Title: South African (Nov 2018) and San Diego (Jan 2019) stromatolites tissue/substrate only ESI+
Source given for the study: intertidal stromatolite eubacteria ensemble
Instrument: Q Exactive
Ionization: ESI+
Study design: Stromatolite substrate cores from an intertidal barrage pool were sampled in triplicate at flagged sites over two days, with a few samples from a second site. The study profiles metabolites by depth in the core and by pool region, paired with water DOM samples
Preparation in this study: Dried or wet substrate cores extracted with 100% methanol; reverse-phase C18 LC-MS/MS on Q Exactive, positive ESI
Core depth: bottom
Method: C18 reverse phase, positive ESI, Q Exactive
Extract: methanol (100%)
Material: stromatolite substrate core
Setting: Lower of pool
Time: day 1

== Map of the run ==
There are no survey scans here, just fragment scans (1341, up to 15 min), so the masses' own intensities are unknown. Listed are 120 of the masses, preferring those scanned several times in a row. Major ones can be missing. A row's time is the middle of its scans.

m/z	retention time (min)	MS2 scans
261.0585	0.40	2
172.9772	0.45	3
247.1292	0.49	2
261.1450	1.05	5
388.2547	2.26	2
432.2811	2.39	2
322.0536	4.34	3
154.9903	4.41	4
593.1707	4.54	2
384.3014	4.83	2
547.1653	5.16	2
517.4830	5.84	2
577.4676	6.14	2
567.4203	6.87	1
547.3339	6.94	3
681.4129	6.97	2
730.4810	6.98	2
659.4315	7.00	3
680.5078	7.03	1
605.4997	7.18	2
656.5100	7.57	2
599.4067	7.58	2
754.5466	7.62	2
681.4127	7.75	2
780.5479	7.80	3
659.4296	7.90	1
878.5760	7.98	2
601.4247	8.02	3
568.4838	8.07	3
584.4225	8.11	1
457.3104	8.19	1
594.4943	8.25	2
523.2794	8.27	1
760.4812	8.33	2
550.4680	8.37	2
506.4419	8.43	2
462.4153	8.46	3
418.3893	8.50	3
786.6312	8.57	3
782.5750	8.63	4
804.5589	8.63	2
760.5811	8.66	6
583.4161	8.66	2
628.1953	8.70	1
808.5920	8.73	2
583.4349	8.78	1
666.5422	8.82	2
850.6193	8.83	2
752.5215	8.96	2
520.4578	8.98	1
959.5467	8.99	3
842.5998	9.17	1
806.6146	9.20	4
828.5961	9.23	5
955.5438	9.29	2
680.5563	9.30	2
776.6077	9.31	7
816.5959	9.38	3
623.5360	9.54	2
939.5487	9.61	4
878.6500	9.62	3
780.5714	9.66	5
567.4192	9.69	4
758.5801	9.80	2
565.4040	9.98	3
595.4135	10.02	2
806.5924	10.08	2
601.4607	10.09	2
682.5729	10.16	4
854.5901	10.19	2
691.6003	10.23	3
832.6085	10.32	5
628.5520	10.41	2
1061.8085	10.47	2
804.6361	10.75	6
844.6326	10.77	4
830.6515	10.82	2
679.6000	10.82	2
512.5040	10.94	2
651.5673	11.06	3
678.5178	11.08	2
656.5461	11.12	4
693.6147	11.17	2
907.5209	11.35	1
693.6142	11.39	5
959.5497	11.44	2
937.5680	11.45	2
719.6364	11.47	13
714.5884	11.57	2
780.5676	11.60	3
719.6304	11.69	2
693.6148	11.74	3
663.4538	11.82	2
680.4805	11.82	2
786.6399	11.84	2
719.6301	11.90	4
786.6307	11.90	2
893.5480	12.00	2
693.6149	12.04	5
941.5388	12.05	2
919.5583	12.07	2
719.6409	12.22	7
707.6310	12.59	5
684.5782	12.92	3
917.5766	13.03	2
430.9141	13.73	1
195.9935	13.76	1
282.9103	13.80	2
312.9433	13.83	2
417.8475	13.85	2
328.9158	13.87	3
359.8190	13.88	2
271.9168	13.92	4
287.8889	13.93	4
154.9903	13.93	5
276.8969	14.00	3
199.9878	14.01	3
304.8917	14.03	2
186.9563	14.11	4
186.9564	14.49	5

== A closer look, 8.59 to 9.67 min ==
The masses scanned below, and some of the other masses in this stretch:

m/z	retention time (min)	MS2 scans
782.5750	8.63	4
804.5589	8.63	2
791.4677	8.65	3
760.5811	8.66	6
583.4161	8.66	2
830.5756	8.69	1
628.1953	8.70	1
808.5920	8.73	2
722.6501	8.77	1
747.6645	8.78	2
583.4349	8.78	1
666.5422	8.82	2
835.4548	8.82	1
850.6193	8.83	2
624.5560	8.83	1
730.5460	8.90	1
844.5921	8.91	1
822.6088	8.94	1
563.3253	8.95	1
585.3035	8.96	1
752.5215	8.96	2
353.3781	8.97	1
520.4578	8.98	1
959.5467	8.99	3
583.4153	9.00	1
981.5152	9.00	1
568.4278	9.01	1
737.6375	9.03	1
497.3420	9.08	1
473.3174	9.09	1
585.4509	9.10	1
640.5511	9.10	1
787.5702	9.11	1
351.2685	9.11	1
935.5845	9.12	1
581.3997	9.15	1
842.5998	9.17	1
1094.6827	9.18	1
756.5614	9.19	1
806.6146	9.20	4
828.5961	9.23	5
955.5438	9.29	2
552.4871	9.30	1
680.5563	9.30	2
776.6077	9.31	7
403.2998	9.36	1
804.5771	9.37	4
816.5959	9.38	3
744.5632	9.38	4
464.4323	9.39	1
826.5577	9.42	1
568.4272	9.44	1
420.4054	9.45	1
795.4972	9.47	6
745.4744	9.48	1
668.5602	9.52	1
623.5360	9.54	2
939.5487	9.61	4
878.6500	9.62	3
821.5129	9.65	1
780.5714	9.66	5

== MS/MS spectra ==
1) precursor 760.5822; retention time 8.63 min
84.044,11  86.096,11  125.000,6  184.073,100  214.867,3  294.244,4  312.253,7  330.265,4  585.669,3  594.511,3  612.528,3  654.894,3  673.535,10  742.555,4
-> [M+H]+ of PC 34:1, C42H82NO8P (rule-based lipid annotation).
Peak assignments: 84.044: C4H6NO+; 86.096: C5H12N+; 125.000: C2H6O4P+; 184.073: C5H15NO4P+; 294.244: C18H32NO2+; 312.253: C18H34NO3+; 330.265: C18H36NO4+

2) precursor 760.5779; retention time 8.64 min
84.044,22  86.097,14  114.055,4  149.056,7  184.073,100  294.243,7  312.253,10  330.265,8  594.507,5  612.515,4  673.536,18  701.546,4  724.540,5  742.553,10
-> Tentatively the lipid PC 34:2 (C42H80NO8P, [M+H]+). The selected precursor is its M+2 isotope peak. Confidence 0.65.

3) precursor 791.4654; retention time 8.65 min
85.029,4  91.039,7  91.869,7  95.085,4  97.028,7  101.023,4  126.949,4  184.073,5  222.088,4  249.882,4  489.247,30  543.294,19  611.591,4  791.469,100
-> By mass alone: 101.023 C4H5O3+, 97.028 C5H5O2+, 95.085 C7H11+, 91.039 C3H7O3+, 85.029 C4H5O2+.

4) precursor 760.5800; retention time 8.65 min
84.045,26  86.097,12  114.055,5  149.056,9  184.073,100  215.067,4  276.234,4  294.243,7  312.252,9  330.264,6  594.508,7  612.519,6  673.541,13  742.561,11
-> By mass alone: 86.097 C5H12N+, 84.045 C4H6NO+. Commonly read as 84.045 (glutamate or glutamine fragment), though other structures fit.

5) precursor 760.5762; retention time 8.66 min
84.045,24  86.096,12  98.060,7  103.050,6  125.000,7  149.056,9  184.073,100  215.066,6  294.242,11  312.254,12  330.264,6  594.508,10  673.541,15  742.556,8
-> Tentatively the lipid PC 34:2 (C42H80NO8P, [M+H]+). The selected precursor is its M+2 isotope peak. Confidence 0.69.

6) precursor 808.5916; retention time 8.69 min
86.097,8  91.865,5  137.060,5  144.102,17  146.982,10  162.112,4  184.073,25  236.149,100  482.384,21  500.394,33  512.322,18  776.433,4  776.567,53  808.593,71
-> Losses from the precursor: CH4O to 776.567. By mass alone: 144.102 C7H14NO2+, 86.097 C5H12N+.

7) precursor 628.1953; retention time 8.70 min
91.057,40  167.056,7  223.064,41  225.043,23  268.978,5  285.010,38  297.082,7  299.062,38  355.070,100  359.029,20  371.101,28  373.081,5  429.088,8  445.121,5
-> Likely siloxane background ion. Confidence 0.95.

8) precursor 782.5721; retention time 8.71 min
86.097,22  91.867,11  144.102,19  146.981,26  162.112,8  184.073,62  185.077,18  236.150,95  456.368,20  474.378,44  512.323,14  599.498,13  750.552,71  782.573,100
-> By mass alone: 86.097 C5H12N+.

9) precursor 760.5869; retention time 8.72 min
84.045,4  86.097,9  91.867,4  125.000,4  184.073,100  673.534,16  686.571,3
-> [M+H]+ of PC 34:1, C42H82NO8P (rule-based lipid annotation).
Peak assignments: 84.045: C4H6NO+; 86.097: C5H12N+; 184.073: C5H15NO4P+

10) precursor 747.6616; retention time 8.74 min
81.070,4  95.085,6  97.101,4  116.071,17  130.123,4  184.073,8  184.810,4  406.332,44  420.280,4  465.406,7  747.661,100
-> By mass alone: 130.123 C7H16NO+, 116.071 C5H10NO2+, 97.101 C7H13+, 95.085 C7H11+, 81.070 C6H9+. Ranked ion formulas (unconfirmed): C46H87N2O5+ 0.45.

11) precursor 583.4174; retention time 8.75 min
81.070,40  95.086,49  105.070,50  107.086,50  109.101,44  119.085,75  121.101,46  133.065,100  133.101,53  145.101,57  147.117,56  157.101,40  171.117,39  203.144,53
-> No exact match. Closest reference: Astaxanthin, CC(C=CC=C(C)C=CC1C(C)C(=O)C(=O)CC1(C)C)=CC=CC=C(C)C=CC=C(C)C=CC1C(C)C(=O)C(=O)CC1(C)C ([M+H]+ 597.3938), shifted by -13.9793 (+H2 -O). That gives C40H54O3 ([M+H]+). Reads as a carbonyl reduced to CH2. The link is tentative.
Peak assignments: 81.070: C6H9+; 95.086: C7H11+; 105.070: C8H9+; 107.086: C8H11+; 109.101: C8H13+; 119.085: C9H11+; 121.101: C9H13+; 133.065: C9H9O+; 133.101: C10H13+; 145.101: C11H13+; 147.117: C11H15+; 157.101: C12H13+; 171.117: C13H15+

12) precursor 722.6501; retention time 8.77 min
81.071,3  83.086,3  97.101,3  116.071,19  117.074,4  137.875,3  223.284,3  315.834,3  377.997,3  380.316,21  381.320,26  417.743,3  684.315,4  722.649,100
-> By mass alone: 116.071 C5H10NO2+, 97.101 C7H13+, 83.086 C6H11+, 81.071 C6H9+.

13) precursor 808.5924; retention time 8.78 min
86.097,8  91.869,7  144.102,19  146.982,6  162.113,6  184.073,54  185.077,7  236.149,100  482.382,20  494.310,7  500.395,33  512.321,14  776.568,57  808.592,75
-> Losses from the precursor: CH4O to 776.568. By mass alone: 162.113 C7H16NO3+, 144.102 C7H14NO2+, 86.097 C5H12N+.

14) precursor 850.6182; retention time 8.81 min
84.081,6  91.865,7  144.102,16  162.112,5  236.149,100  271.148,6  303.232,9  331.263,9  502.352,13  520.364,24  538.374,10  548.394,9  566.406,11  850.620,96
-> C52H84NO8+ fits the precursor's mass; [M+H]+ of C52H83NO8. Structure not assigned.
Peak assignments: 84.081: C5H10N+; 144.102: C7H14NO2+; 162.112: C7H16NO3+; 236.149: C10H22NO5+; 271.148: C21H19+; 303.232: C20H31O2+; 331.263: C22H35O2+; 502.352: C30H48NO5+; 520.364: C30H50NO6+; 538.374: C30H52NO7+; 548.394: C32H54NO6+; 566.406: C32H56NO7+; 850.620: C52H84NO8+ (precursor)

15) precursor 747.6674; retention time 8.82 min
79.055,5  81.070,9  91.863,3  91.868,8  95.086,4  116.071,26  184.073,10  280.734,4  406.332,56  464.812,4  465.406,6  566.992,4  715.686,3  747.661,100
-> By mass alone: 116.071 C5H10NO2+, 95.086 C7H11+, 81.070 C6H9+, 79.055 C6H7+.

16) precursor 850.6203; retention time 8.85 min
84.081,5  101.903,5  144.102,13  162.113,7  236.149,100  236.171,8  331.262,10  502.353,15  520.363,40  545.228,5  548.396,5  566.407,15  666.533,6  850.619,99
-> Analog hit: DGTS 40:9 | [M+H]+ | delta +44.0262 | +C2H4O. So [M+H]+ of C52H83NO8. The formula is firmer than the structure.
Peak assignments: 144.102: C7H14NO2+; 162.113: C7H16NO3+; 236.149: C10H22NO5+; 502.353: C30H48NO5+; 520.363: C30H50NO6+; 548.396: C32H54NO6+; 566.407: C32H56NO7+; 850.619: C52H84NO8+ (precursor)

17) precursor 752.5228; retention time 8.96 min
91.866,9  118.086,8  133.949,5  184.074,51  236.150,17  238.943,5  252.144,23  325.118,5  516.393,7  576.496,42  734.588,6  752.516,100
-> PC 34:5, C42H74NO8P, [M+H]+; phosphatidylcholine by its class-specific fragments. Only the total of carbons and double bonds is known.
Peak assignments: 118.086: C5H12NO2+; 184.074: C5H15NO4P+; 236.150: C10H22NO5+; 752.516: C42H75NO8P+ (precursor)

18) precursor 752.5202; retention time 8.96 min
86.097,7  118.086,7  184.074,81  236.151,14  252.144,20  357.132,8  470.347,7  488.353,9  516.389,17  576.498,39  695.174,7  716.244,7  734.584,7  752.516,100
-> [M+H]+ of PC 34:5, C42H74NO8P (rule-based lipid annotation).
Peak assignments: 86.097: C5H12N+; 118.086: C5H12NO2+; 184.074: C5H15NO4P+; 488.353: C26H51NO5P+; 576.498: C36H66NO4+ (C6H9O4P lost); 752.516: C42H75NO8P+ (precursor)

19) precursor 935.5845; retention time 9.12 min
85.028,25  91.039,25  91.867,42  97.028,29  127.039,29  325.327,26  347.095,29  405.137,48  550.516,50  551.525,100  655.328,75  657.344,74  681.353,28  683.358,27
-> By mass alone: 91.039 C3H7O3+, 85.028 C4H5O2+.

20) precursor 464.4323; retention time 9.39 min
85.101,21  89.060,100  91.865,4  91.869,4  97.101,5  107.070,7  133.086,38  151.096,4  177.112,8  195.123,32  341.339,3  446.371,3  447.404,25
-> [M+NH4]+ of C26H54O5; a weak lead is 2-[2-[2-(2-octadecoxyethoxy)ethoxy]ethoxy]ethanol, CCCCCCCCCCCCCCCCCCOCCOCCOCCOCCO or something close to it. Confidence 0.69. Likely class: Organooxygen compounds.
Peak assignments: 85.101: C6H13+; 97.101: C7H13+; 107.070: C4H11O3+; 151.096: C6H15O4+; 195.123: C8H19O5+; 447.404: C26H55O5+ (NH3 lost)

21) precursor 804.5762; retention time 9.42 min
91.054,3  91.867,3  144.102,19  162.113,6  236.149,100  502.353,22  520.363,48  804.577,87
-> Lipid: DGTS 40:10 (C50H77NO7, [M+H]+).
Peak assignments: 144.102: C7H14NO2+; 162.113: C7H16NO3+; 236.149: C10H22NO5+; 502.353: C30H48NO5+; 520.363: C30H50NO6+; 804.577: C50H78NO7+ (precursor)

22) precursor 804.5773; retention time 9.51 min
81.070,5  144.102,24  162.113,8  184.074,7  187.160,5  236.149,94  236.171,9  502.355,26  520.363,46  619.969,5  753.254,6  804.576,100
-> [M+H]+ of DGTS 40:10, C50H77NO7 (rule-based lipid annotation).
Peak assignments: 81.070: C6H9+; 144.102: C7H14NO2+; 162.113: C7H16NO3+; 236.149: C10H22NO5+; 502.355: C30H48NO5+; 520.363: C30H50NO6+; 804.576: C50H78NO7+ (precursor)

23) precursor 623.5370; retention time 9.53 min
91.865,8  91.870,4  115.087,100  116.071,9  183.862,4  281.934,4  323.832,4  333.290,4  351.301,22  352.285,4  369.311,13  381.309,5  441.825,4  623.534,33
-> Ion C37H71N2O5+, likely [M+H]+ of C37H70N2O5; structure open. Confidence 0.97. Likely class: Carboxylic acids and derivatives.
Peak assignments: 115.087: C5H11N2O+; 116.071: C5H10NO2+; 333.290: C21H37N2O+; 351.301: C21H39N2O2+; 352.285: C21H38NO3+; 369.311: C21H41N2O3+; 623.534: C37H71N2O5+ (precursor)

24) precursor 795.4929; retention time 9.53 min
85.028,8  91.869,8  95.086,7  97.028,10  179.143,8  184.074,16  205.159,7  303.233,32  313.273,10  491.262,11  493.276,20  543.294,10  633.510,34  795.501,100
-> By mass alone: 95.086 C7H11+, 85.028 C4H5O2+.

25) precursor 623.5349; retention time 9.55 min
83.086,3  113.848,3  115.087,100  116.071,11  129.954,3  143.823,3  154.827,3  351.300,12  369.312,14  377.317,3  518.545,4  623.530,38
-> Ion C37H71N2O5+, likely [M+H]+ of C37H70N2O5; structure open. Confidence 0.97. Likely class: Carboxylic acids and derivatives.
Peak assignments: 115.087: C5H11N2O+; 116.071: C5H10NO2+; 351.300: C21H39N2O2+; 369.312: C21H41N2O3+; 623.530: C37H71N2O5+ (precursor)

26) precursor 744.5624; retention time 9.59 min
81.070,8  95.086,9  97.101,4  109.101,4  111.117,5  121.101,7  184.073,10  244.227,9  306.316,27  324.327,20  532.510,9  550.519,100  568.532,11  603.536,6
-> Composition C41H78NO10+; not identified further. Confidence 0.97. Likely class: Sphingolipids.
Peak assignments: 81.070: C6H9+; 95.086: C7H11+; 97.101: C7H13+; 109.101: C8H13+; 111.117: C8H15+; 121.101: C9H13+; 244.227: C14H30NO2+; 306.316: C21H40N+; 324.327: C21H42NO+; 532.510: C35H66NO2+; 550.519: C35H68NO3+ (C6H10O7 lost); 568.532: C35H70NO4+ (C6H8O6 lost); 603.536: C39H71O4+ (C2H7NO6 lost)

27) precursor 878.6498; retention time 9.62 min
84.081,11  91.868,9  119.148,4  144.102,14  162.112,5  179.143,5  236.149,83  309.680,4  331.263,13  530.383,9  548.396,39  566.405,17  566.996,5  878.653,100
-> By mass alone: 144.102 C7H14NO2+, 84.081 C5H10N+.

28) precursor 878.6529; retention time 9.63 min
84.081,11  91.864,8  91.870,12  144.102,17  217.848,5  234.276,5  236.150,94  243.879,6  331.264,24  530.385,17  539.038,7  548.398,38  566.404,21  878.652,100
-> By mass alone: 144.102 C7H14NO2+, 84.081 C5H10N+.

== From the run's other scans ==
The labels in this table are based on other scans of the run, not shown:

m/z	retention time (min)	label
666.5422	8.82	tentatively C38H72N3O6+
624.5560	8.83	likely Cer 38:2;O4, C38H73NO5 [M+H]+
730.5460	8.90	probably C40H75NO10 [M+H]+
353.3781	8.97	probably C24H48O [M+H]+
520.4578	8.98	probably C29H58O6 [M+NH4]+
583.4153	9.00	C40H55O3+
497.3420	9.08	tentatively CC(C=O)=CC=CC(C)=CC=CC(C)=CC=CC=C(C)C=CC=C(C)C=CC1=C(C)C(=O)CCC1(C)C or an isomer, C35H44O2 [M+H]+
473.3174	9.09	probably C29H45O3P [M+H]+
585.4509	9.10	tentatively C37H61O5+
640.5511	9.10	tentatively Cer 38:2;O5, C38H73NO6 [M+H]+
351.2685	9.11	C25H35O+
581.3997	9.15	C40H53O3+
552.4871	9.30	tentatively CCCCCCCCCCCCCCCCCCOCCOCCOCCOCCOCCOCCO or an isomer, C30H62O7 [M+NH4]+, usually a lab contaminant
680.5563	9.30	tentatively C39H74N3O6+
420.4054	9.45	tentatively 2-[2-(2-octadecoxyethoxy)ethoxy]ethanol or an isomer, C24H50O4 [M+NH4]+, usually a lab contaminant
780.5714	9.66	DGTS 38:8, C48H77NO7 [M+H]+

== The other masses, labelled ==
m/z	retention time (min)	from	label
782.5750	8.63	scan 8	not assigned
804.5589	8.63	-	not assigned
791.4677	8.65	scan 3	not assigned
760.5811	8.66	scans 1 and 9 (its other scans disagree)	PC 34:1, C42H82NO8P [M+H]+
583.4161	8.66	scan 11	probably C40H54O3 [M+H]+
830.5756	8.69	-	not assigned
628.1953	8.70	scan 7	probably a siloxane background ion
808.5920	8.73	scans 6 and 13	not assigned
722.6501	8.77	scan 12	not assigned
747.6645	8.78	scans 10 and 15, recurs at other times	not assigned (perhaps background, or a peak's tail)
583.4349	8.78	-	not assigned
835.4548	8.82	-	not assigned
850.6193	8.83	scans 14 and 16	probably C52H83NO8 [M+H]+
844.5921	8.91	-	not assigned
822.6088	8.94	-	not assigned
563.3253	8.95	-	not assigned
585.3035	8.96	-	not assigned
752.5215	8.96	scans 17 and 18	PC 34:5, C42H74NO8P [M+H]+
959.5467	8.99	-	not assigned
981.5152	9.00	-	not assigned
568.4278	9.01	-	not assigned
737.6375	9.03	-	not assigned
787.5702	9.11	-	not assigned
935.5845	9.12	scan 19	not assigned
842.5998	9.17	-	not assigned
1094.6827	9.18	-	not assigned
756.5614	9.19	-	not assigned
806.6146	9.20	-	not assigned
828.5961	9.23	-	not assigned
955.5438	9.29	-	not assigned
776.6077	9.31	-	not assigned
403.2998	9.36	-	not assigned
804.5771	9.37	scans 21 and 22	DGTS 40:10, C50H77NO7 [M+H]+
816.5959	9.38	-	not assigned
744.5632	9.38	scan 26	C41H78NO10+
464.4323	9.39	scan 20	tentatively 2-[2-[2-(2-octadecoxyethoxy)ethoxy]ethoxy]ethanol or an isomer, C26H54O5 [M+NH4]+, usually a lab contaminant
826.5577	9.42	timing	probably [M+Na]+ of the molecule that gives 804.5771 (DGTS 40:10)
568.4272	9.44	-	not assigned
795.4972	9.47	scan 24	not assigned
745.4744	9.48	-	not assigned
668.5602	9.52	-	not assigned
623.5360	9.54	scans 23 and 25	probably C37H70N2O5 [M+H]+
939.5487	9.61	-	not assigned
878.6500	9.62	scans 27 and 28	not assigned
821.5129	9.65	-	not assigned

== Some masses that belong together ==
- At 9.37 min, 2 masses probably come from one molecule, DGTS 40:10 (C50H77NO7): 804.5771 [M+H]+ and 826.5577 [M+Na]+.